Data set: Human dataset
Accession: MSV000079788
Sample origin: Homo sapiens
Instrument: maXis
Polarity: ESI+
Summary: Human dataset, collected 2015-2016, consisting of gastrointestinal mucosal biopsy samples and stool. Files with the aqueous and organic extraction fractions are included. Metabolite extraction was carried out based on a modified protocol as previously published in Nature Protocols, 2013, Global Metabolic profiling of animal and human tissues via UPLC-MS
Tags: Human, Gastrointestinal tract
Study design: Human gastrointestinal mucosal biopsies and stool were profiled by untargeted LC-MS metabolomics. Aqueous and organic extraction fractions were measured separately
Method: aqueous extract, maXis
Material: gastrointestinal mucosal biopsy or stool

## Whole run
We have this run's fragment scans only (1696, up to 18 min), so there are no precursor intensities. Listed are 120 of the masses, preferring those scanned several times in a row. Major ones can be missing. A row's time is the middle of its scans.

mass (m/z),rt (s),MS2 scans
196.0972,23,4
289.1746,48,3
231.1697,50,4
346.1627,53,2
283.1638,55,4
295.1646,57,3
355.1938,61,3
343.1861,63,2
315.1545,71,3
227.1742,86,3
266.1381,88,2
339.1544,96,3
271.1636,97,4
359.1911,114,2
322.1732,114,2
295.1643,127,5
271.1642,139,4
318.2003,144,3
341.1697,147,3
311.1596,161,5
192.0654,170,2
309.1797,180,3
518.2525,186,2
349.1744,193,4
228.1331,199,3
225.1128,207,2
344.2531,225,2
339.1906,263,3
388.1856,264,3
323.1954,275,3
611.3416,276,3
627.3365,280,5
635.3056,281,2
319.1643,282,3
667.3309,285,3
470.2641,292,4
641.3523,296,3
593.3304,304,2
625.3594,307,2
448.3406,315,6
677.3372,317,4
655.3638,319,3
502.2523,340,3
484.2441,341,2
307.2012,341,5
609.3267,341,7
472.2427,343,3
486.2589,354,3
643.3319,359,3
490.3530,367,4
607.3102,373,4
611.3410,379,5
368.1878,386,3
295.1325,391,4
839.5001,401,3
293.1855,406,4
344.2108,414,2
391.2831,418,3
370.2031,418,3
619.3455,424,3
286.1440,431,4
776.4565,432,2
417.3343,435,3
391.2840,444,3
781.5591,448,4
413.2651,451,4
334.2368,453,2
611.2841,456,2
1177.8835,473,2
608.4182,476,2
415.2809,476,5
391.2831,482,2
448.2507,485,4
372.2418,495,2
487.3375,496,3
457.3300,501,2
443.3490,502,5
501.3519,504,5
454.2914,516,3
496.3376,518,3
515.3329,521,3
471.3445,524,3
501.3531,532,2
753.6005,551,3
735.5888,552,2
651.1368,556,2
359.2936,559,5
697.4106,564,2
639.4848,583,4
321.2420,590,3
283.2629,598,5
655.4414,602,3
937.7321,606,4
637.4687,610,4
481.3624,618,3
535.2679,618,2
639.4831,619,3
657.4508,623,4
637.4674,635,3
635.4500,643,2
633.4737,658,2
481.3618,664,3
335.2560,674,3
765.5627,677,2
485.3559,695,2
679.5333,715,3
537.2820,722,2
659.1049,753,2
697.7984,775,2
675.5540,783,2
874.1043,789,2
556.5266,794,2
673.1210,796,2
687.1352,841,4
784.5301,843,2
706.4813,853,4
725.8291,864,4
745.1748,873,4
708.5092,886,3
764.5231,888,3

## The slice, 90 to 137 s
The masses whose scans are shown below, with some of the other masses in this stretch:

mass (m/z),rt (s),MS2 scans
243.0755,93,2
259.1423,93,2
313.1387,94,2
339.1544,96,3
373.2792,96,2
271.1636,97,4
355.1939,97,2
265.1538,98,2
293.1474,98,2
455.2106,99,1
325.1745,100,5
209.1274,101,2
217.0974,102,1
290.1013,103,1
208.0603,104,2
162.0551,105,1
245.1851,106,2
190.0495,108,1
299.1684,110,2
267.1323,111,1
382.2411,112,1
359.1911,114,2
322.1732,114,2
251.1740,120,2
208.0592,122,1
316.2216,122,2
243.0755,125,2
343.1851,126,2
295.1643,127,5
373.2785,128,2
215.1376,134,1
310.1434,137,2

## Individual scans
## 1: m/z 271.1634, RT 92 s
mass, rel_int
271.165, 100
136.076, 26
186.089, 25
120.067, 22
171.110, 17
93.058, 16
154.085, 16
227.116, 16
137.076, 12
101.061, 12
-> Best ion formula, uncertain: C13H23N2O4+. This scan alone may not settle the call.

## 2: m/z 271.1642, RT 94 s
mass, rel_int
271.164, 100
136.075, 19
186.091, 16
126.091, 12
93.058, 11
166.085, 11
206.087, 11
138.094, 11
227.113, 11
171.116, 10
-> Best ion formula, uncertain: C13H23N2O4+. This scan alone may not settle the call.

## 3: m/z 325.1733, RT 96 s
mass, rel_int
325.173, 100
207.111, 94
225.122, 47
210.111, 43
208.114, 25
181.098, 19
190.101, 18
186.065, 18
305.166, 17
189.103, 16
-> Best ion formula, uncertain: C16H25N2O5+. This scan alone may not settle the call.

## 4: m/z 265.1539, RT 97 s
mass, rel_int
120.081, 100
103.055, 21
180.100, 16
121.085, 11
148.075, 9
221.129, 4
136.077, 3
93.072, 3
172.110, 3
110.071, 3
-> [M+H]+ of C14H20N2O3; a weak lead is Phenylalanylvaline, CC(C)C(NC(=O)C(N)Cc1ccccc1)C(=O)O or something close to it. (p = 0.63).
Peak formulas, by exact mass:
103.055 C8H7+ (loss of C6H14N2O3)
120.081 C8H10N+ (loss of C6H11NO3)
148.075 C9H10NO+ (loss of C5H11NO2)
221.129 C12H17N2O2+ (loss of C2H4O)

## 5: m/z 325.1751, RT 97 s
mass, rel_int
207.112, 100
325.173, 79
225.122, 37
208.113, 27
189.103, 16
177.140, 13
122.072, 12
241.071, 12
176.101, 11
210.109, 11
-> Best ion formula, uncertain: C16H25N2O5+. This scan alone may not settle the call. (p = 0.82).
Peak formulas, by exact mass:
122.072 C8H10O+•
189.103 C11H13N2O+ (loss of C5H12O4)
207.112 C11H15N2O2+ (loss of C5H10O3)
225.122 C11H17N2O3+ (loss of C5H8O2)
325.173 C16H25N2O5+ precursor

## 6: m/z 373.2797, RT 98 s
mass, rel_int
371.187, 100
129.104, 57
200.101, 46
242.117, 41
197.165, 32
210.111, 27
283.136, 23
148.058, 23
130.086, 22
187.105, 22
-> Formula: undetermined. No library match.

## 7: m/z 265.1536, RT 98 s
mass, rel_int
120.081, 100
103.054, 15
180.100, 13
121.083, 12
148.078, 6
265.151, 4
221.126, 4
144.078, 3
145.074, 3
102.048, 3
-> Likely formula C14H20N2O3 ([M+H]+, ion C14H21N2O3+). (p = 0.95). Class: Carboxylic acids and derivatives.
Peak formulas, by exact mass:
103.054 C8H7+ (loss of C6H14N2O3)
120.081 C8H10N+ (loss of C6H11NO3)
180.100 C10H14NO2+ (loss of C4H7NO)

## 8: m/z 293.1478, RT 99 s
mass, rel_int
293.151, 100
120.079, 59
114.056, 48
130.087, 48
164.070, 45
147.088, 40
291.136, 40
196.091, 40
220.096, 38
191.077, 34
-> Best ion formula, uncertain: C15H21N2O4+. (p = 0.68).
Peak formulas, by exact mass:
114.056 C5H8NO2+ (loss of C10H13NO2)
130.087 C6H12NO2+ (loss of C9H9NO2)
164.070 C9H10NO2+ (loss of C6H11NO2)
220.096 C12H14NO3+ (loss of C3H7NO)
293.151 C15H21N2O4+ precursor
Ranked candidates for C15H20N2O4 [M+H]+:
0.26 Filaminast, COc1ccc(C(C)=NOC(N)=O)cc1OC1CCCC1
0.74 other

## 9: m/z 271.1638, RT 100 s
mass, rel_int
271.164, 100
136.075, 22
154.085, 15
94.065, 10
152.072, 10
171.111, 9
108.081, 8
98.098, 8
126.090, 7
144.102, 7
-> Best ion formula, uncertain: C13H23N2O4+.

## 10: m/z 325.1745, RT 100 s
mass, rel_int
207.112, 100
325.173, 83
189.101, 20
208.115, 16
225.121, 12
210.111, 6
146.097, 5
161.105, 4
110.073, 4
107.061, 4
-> Best ion formula, uncertain: C16H25N2O5+. (p = 0.84).
Peak formulas, by exact mass:
107.061 C6H7N2+
146.097 C10H12N+ (loss of C6H13NO5)
189.101 C11H13N2O+ (loss of C5H12O4)
207.112 C11H15N2O2+ (loss of C5H10O3)
210.111 C11H16NO3+ (loss of C5H9NO2)
225.121 C11H17N2O3+ (loss of C5H8O2)
325.173 C16H25N2O5+ precursor

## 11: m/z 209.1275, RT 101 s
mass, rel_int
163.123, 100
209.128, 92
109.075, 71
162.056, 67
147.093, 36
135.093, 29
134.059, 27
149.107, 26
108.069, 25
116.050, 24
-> The ion is C11H17N2O2+. (p = 0.99).
Peak formulas, by exact mass:
108.069 C6H8N2+•
109.075 C6H9N2+ (loss of C5H8O2)
116.050 C8H6N+
134.059 C8H8NO+ (loss of C3H9NO)
149.107 C9H13N2+ (loss of C2H4O2)
163.123 C10H15N2+ (loss of CH2O2)
209.128 C11H17N2O2+ precursor

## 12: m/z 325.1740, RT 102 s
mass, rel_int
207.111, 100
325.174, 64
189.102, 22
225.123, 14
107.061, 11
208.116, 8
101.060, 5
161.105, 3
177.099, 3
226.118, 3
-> Best ion formula, uncertain: C16H25N2O5+. This scan alone may not settle the call. (p = 0.83).
Peak formulas, by exact mass:
101.060 C5H9O2+
107.061 C6H7N2+
189.102 C11H13N2O+ (loss of C5H12O4)
207.111 C11H15N2O2+ (loss of C5H10O3)
225.123 C11H17N2O3+ (loss of C5H8O2)

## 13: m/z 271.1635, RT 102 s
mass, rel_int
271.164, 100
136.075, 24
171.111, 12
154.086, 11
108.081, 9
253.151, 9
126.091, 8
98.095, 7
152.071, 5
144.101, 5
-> Best ion formula, uncertain: C13H23N2O4+. This scan alone may not settle the call. (p = 0.84).
Peak formulas, by exact mass:
108.081 C7H10N+ (loss of C6H13NO4)
126.091 C7H12NO+ (loss of C6H11NO3)
136.075 C8H10NO+ (loss of C5H13NO3)
144.101 C7H14NO2+ (loss of C6H9NO2)
152.071 C8H10NO2+ (loss of C5H13NO2)
154.086 C8H12NO2+ (loss of C5H11NO2)
271.164 C13H23N2O4+ precursor

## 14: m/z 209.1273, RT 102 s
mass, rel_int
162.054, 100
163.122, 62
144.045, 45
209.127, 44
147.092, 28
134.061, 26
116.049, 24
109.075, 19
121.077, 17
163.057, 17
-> The ion is C11H17N2O2+. This scan alone may not settle the call.

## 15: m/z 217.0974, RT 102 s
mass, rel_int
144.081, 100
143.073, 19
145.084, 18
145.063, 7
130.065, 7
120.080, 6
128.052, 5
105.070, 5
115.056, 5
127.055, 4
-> Best ion formula, uncertain: C12H13N2O2+. (p = 0.68).
Peak formulas, by exact mass:
105.070 C8H9+ (loss of C4H4N2O2)
120.080 C8H10N+ (loss of C4H3NO2)
130.065 C9H8N+ (loss of C3H5NO2)
143.073 C10H9N+•
144.081 C10H10N+ (loss of C2H3NO2)

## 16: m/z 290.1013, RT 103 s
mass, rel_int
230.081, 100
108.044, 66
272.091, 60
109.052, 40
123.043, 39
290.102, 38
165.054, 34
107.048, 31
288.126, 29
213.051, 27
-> Likely formula C15H15NO5 ([M+H]+, ion C15H16NO5+).

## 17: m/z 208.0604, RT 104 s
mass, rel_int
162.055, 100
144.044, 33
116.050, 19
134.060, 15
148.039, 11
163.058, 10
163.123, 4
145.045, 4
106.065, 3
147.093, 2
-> Likely formula C10H9NO4 ([M+H]+, ion C10H10NO4+). (p = 0.99). Class: Indoles and derivatives.
Peak formulas, by exact mass:
116.050 C8H6N+ (loss of C2H4O4)
134.060 C8H8NO+ (loss of C2H2O3)
144.044 C9H6NO+ (loss of CH2O2 + H2O)
148.039 C8H6NO2+ (loss of C2H4O2)
162.055 C9H8NO2+ (loss of CH2O2)
Ranked candidates for C10H9NO4 [M+H]+:
0.14 2-(7-hydroxy-2-oxo-1,3-dihydroindol-3-yl)acetic acid, O=C(O)CC1C(=O)Nc2c(O)cccc21
0.05 2-(6-hydroxy-2-oxo-1,3-dihydroindol-3-yl)acetic acid, O=C(O)CC1C(=O)Nc2cc(O)ccc21
0.03 2-(5-hydroxy-2-oxo-1,3-dihydroindol-3-yl)acetic acid, O=C(O)CC1C(=O)Nc2ccc(O)cc21 (in silico)
0.78 other

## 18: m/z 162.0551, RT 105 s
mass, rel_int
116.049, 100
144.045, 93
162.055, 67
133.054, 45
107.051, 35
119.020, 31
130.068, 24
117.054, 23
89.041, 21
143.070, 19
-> The ion is C9H8NO2+. May be an in-source fragment.

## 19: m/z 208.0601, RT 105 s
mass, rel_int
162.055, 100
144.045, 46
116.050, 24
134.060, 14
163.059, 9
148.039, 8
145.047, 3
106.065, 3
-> Likely formula C10H9NO4 ([M+H]+, ion C10H10NO4+). (p = 1.00).
Peak formulas, by exact mass:
116.050 C8H6N+ (loss of C2H4O4)
134.060 C8H8NO+ (loss of C2H2O3)
144.045 C9H6NO+ (loss of CH2O2 + H2O)
148.039 C8H6NO2+ (loss of C2H4O2)
162.055 C9H8NO2+ (loss of CH2O2)
Ranked candidates for C10H9NO4 [M+H]+:
0.14 2-(7-hydroxy-2-oxo-1,3-dihydroindol-3-yl)acetic acid, O=C(O)CC1C(=O)Nc2c(O)cccc21
0.05 2-(6-hydroxy-2-oxo-1,3-dihydroindol-3-yl)acetic acid, O=C(O)CC1C(=O)Nc2cc(O)ccc21
0.03 2-(5-hydroxy-2-oxo-1,3-dihydroindol-3-yl)acetic acid, O=C(O)CC1C(=O)Nc2ccc(O)cc21 (in silico)
0.78 other

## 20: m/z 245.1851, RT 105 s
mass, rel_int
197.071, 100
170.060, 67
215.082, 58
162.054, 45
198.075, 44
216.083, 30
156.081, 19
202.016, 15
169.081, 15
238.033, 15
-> Formula: undetermined. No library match.

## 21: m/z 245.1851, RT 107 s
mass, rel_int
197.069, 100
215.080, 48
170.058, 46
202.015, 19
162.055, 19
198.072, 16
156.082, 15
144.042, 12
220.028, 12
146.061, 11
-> Formula: undetermined. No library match.

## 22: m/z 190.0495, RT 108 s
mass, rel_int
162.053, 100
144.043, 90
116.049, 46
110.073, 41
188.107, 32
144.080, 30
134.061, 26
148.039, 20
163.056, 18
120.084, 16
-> Likely formula C10H7NO3 ([M+H]+, ion C10H8NO3+). Some main peaks are unassigned, so the spectrum may be mixed.

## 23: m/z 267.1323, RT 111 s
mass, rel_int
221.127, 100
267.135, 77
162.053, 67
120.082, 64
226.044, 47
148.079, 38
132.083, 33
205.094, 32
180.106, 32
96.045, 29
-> Best ion formula, uncertain: C13H19N2O4+. This scan alone may not settle the call. Some main peaks are unassigned, so the spectrum may be mixed.

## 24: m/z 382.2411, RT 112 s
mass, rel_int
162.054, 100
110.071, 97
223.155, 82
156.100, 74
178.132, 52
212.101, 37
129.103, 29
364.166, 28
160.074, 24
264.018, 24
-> Low-mass fragments fit 129.103 C6H13N2O+. Formula: undetermined. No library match.

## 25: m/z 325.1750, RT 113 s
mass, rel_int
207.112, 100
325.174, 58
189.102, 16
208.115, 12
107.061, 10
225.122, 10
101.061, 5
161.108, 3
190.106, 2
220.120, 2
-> Formula candidates: C16H25N2O5+, score 0.38. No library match.

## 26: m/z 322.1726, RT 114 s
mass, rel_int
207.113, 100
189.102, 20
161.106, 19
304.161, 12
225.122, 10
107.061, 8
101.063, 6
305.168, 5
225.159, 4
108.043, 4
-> Neutral losses: H2O to 304.161. Formula: undetermined. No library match.

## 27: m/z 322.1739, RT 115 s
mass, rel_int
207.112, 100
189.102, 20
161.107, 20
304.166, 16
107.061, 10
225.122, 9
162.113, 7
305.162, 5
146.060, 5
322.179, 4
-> Best ion formula, uncertain: C16H24N3O4+. This scan alone may not settle the call. (p = 0.58).
Peak formulas, by exact mass:
107.061 C6H7N2+
146.060 C9H8NO+ (loss of C7H16N2O3)
161.107 C10H13N2+ (loss of C6H11NO4)
162.113 C7H16NO3+ (loss of C9H8N2O)
189.102 C11H13N2O+ (loss of C5H11NO3)
207.112 C11H15N2O2+ (loss of C5H9NO2)
225.122 C11H17N2O3+ (loss of C5H7NO)
304.166 C16H22N3O3+ (loss of H2O)
322.179 C16H24N3O4+ precursor

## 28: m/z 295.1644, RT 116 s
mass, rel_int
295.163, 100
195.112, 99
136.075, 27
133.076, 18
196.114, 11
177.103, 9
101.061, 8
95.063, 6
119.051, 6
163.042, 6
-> The ion is C15H23N2O4+. (p = 0.99).
Peak formulas, by exact mass:
133.076 C8H9N2+ (loss of C7H14O4)
136.075 C8H10NO+ (loss of C7H13NO3)
195.112 C10H15N2O2+ (loss of C5H8O2)
295.163 C15H23N2O4+ precursor

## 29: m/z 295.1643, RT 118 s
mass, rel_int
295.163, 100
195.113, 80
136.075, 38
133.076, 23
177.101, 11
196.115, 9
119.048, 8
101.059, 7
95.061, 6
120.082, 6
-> The ion is C15H23N2O4+. (p = 0.99).
Peak formulas, by exact mass:
95.061 C5H7N2+
101.059 C5H9O2+ (loss of C10H14N2O2)
119.048 C8H7O+ (loss of C7H16N2O3)
133.076 C8H9N2+ (loss of C7H14O4)
136.075 C8H10NO+ (loss of C7H13NO3)
177.101 C10H13N2O+ (loss of C5H10O3)
195.113 C10H15N2O2+ (loss of C5H8O2)
295.163 C15H23N2O4+ precursor

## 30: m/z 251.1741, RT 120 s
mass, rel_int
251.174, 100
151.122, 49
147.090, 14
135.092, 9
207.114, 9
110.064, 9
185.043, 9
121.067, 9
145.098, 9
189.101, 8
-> Best ion formula, uncertain: C14H23N2O2+. This scan alone may not settle the call.

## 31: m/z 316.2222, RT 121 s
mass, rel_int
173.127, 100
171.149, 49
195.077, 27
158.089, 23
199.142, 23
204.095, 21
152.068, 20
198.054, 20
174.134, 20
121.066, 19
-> Formula: undetermined. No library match.

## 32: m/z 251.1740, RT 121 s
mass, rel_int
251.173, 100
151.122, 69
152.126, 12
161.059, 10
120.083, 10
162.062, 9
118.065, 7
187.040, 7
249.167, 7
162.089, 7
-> Likely formula C14H22N2O2 ([M+H]+, ion C14H23N2O2+). (p = 0.74).
Peak formulas, by exact mass:
118.065 C8H8N+ (loss of C6H15NO2)
151.122 C9H15N2+ (loss of C5H8O2)

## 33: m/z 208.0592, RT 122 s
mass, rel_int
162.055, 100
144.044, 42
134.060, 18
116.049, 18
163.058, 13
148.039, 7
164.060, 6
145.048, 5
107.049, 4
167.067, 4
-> Likely formula C10H9NO4 ([M+H]+, ion C10H10NO4+). (p = 0.96). Class: Indoles and derivatives.
Peak formulas, by exact mass:
116.049 C8H6N+ (loss of C2H4O4)
134.060 C8H8NO+ (loss of C2H2O3)
144.044 C9H6NO+ (loss of CH2O2 + H2O)
148.039 C8H6NO2+ (loss of C2H4O2)
162.055 C9H8NO2+ (loss of CH2O2)
Ranked candidates for C10H9NO4 [M+H]+:
0.14 2-(7-hydroxy-2-oxo-1,3-dihydroindol-3-yl)acetic acid, O=C(O)CC1C(=O)Nc2c(O)cccc21
0.05 2-(6-hydroxy-2-oxo-1,3-dihydroindol-3-yl)acetic acid, O=C(O)CC1C(=O)Nc2cc(O)ccc21
0.03 2-(5-hydroxy-2-oxo-1,3-dihydroindol-3-yl)acetic acid, O=C(O)CC1C(=O)Nc2ccc(O)cc21 (in silico)
0.78 other

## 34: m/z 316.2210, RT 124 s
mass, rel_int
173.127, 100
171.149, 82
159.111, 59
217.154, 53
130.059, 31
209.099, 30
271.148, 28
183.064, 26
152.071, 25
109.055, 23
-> Formula: undetermined. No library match.

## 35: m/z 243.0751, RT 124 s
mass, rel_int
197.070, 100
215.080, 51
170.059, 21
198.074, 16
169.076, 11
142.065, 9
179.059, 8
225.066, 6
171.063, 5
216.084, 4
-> Likely formula C13H10N2O3 ([M+H]+, ion C13H11N2O3+). (p = 0.98).
Peak formulas, by exact mass:
142.065 C10H8N+ (loss of C3H3NO3)
169.076 C11H9N2+ (loss of C2H2O3)
170.059 C11H8NO+ (loss of C2H3NO2)
197.070 C12H9N2O+ (loss of CH2O2)
215.080 C12H11N2O2+ (loss of CO)
225.066 C13H9N2O2+ (loss of H2O)
Ranked candidates for C13H10N2O3 [M+H]+:
0.08 Cc1nc(C(=O)O)cc2c1[nH]c1ccc(O)cc12 (in silico)
0.04 5-(6-hydroxy-1H-indol-3-yl)-1H-pyrrole-2-carboxylic acid, O=C(O)c1ccc(-c2c[nH]c3cc(O)ccc23)[nH]1
0.03 Cc1nc(C(=O)O)cc2c1[nH]c1cc(O)ccc12 (in silico)
0.03 5-(4-hydroxy-1H-indol-3-yl)-1H-pyrrole-2-carboxylic acid, O=C(O)c1ccc(-c2c[nH]c3cccc(O)c23)[nH]1
0.82 other

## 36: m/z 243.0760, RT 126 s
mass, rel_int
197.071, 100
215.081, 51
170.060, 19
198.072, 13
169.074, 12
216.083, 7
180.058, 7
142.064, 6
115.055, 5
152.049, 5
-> Likely formula C13H10N2O3 ([M+H]+, ion C13H11N2O3+). (p = 0.97).
Peak formulas, by exact mass:
115.055 C9H7+ (loss of C4H4N2O3)
142.064 C10H8N+ (loss of C3H3NO3)
152.049 C11H6N+ (loss of C2H5NO3)
170.060 C11H8NO+ (loss of C2H3NO2)
197.071 C12H9N2O+ (loss of CH2O2)
215.081 C12H11N2O2+ (loss of CO)
Ranked candidates for C13H10N2O3 [M+H]+:
0.08 Cc1nc(C(=O)O)cc2c1[nH]c1ccc(O)cc12 (in silico)
0.04 5-(6-hydroxy-1H-indol-3-yl)-1H-pyrrole-2-carboxylic acid, O=C(O)c1ccc(-c2c[nH]c3cc(O)ccc23)[nH]1
0.03 Cc1nc(C(=O)O)cc2c1[nH]c1cc(O)ccc12 (in silico)
0.03 5-(4-hydroxy-1H-indol-3-yl)-1H-pyrrole-2-carboxylic acid, O=C(O)c1ccc(-c2c[nH]c3cccc(O)c23)[nH]1
0.82 other

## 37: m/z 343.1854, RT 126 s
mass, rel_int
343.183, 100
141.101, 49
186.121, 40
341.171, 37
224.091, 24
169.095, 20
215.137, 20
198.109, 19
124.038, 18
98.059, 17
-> Formula: undetermined. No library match.

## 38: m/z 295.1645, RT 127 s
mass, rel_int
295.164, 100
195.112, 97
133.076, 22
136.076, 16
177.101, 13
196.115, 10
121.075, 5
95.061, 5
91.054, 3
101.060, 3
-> The ion is C15H23N2O4+. (p = 0.99).
Peak formulas, by exact mass:
95.061 C5H7N2+
121.075 C7H9N2+ (loss of C8H14O4)
133.076 C8H9N2+ (loss of C7H14O4)
136.076 C8H10NO+ (loss of C7H13NO3)
177.101 C10H13N2O+ (loss of C5H10O3)
195.112 C10H15N2O2+ (loss of C5H8O2)
295.164 C15H23N2O4+ precursor

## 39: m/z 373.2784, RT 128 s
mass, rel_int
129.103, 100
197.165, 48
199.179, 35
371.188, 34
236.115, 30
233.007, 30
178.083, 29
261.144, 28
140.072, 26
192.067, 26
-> Low-mass fragments fit 129.103 C6H13N2O+. Formula: undetermined. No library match.

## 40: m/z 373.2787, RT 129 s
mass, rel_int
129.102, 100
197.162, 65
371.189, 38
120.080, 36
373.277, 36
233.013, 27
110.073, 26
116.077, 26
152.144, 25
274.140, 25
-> Low-mass fragments fit 152.144 C10H18N+, 120.080 C8H10N+. Often a marker: 120.080 (phenylalanine immonium); isomers are possible. Formula: undetermined. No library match.

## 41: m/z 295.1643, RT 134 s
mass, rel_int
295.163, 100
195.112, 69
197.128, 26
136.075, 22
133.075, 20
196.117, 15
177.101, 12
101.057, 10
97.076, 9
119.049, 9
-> The ion is C15H23N2O4+. (p = 0.99).
Peak formulas, by exact mass:
97.076 C5H9N2+ (loss of C10H14O4)
119.049 C8H7O+ (loss of C7H16N2O3)
133.075 C8H9N2+ (loss of C7H14O4)
136.075 C8H10NO+ (loss of C7H13NO3)
177.101 C10H13N2O+ (loss of C5H10O3)
195.112 C10H15N2O2+ (loss of C5H8O2)
197.128 C10H17N2O2+ (loss of C5H6O2)
295.163 C15H23N2O4+ precursor

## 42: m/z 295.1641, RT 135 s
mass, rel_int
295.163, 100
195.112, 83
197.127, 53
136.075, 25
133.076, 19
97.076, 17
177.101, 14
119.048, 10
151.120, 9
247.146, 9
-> Best ion formula, uncertain: C15H23N2O4+. (p = 0.61).
Peak formulas, by exact mass:
97.076 C5H9N2+ (loss of C10H14O4)
119.048 C8H7O+ (loss of C7H16N2O3)
133.076 C8H9N2+ (loss of C7H14O4)
136.075 C8H10NO+ (loss of C7H13NO3)
195.112 C10H15N2O2+ (loss of C5H8O2)
197.127 C10H17N2O2+ (loss of C5H6O2)

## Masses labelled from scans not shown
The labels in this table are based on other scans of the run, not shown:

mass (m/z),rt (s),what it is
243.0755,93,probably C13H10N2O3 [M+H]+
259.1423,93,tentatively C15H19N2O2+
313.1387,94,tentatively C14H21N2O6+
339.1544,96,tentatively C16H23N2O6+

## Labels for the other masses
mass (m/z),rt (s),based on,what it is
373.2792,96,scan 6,unassigned
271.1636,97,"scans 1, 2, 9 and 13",tentatively C13H23N2O4+
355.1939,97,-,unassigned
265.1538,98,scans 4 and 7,"tentatively Phenylalanylvaline or an isomer, C14H20N2O3 [M+H]+"
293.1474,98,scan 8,tentatively C15H21N2O4+
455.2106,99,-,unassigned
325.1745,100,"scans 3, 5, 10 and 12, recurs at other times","tentatively C16H25N2O5+ (perhaps background, or a peak's tail)"
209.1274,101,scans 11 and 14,C11H17N2O2+
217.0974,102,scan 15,tentatively C12H13N2O2+
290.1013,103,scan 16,probably C15H15NO5 [M+H]+
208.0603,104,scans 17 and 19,probably C10H9NO4 [M+H]+
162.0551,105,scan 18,probably C9H8NO2+
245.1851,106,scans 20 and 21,unassigned
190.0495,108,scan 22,probably C10H7NO3 [M+H]+ (the spectrum may be mixed)
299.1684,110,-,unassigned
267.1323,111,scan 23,tentatively C13H19N2O4+ (the spectrum may be mixed)
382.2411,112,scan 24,unassigned
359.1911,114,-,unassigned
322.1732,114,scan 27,tentatively C16H24N3O4+
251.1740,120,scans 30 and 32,probably C14H22N2O2 [M+H]+
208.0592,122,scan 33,probably C10H9NO4 [M+H]+
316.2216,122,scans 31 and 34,unassigned
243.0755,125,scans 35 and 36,probably C13H10N2O3 [M+H]+
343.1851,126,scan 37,unassigned
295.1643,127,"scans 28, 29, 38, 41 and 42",C15H23N2O4+
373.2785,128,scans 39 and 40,unassigned
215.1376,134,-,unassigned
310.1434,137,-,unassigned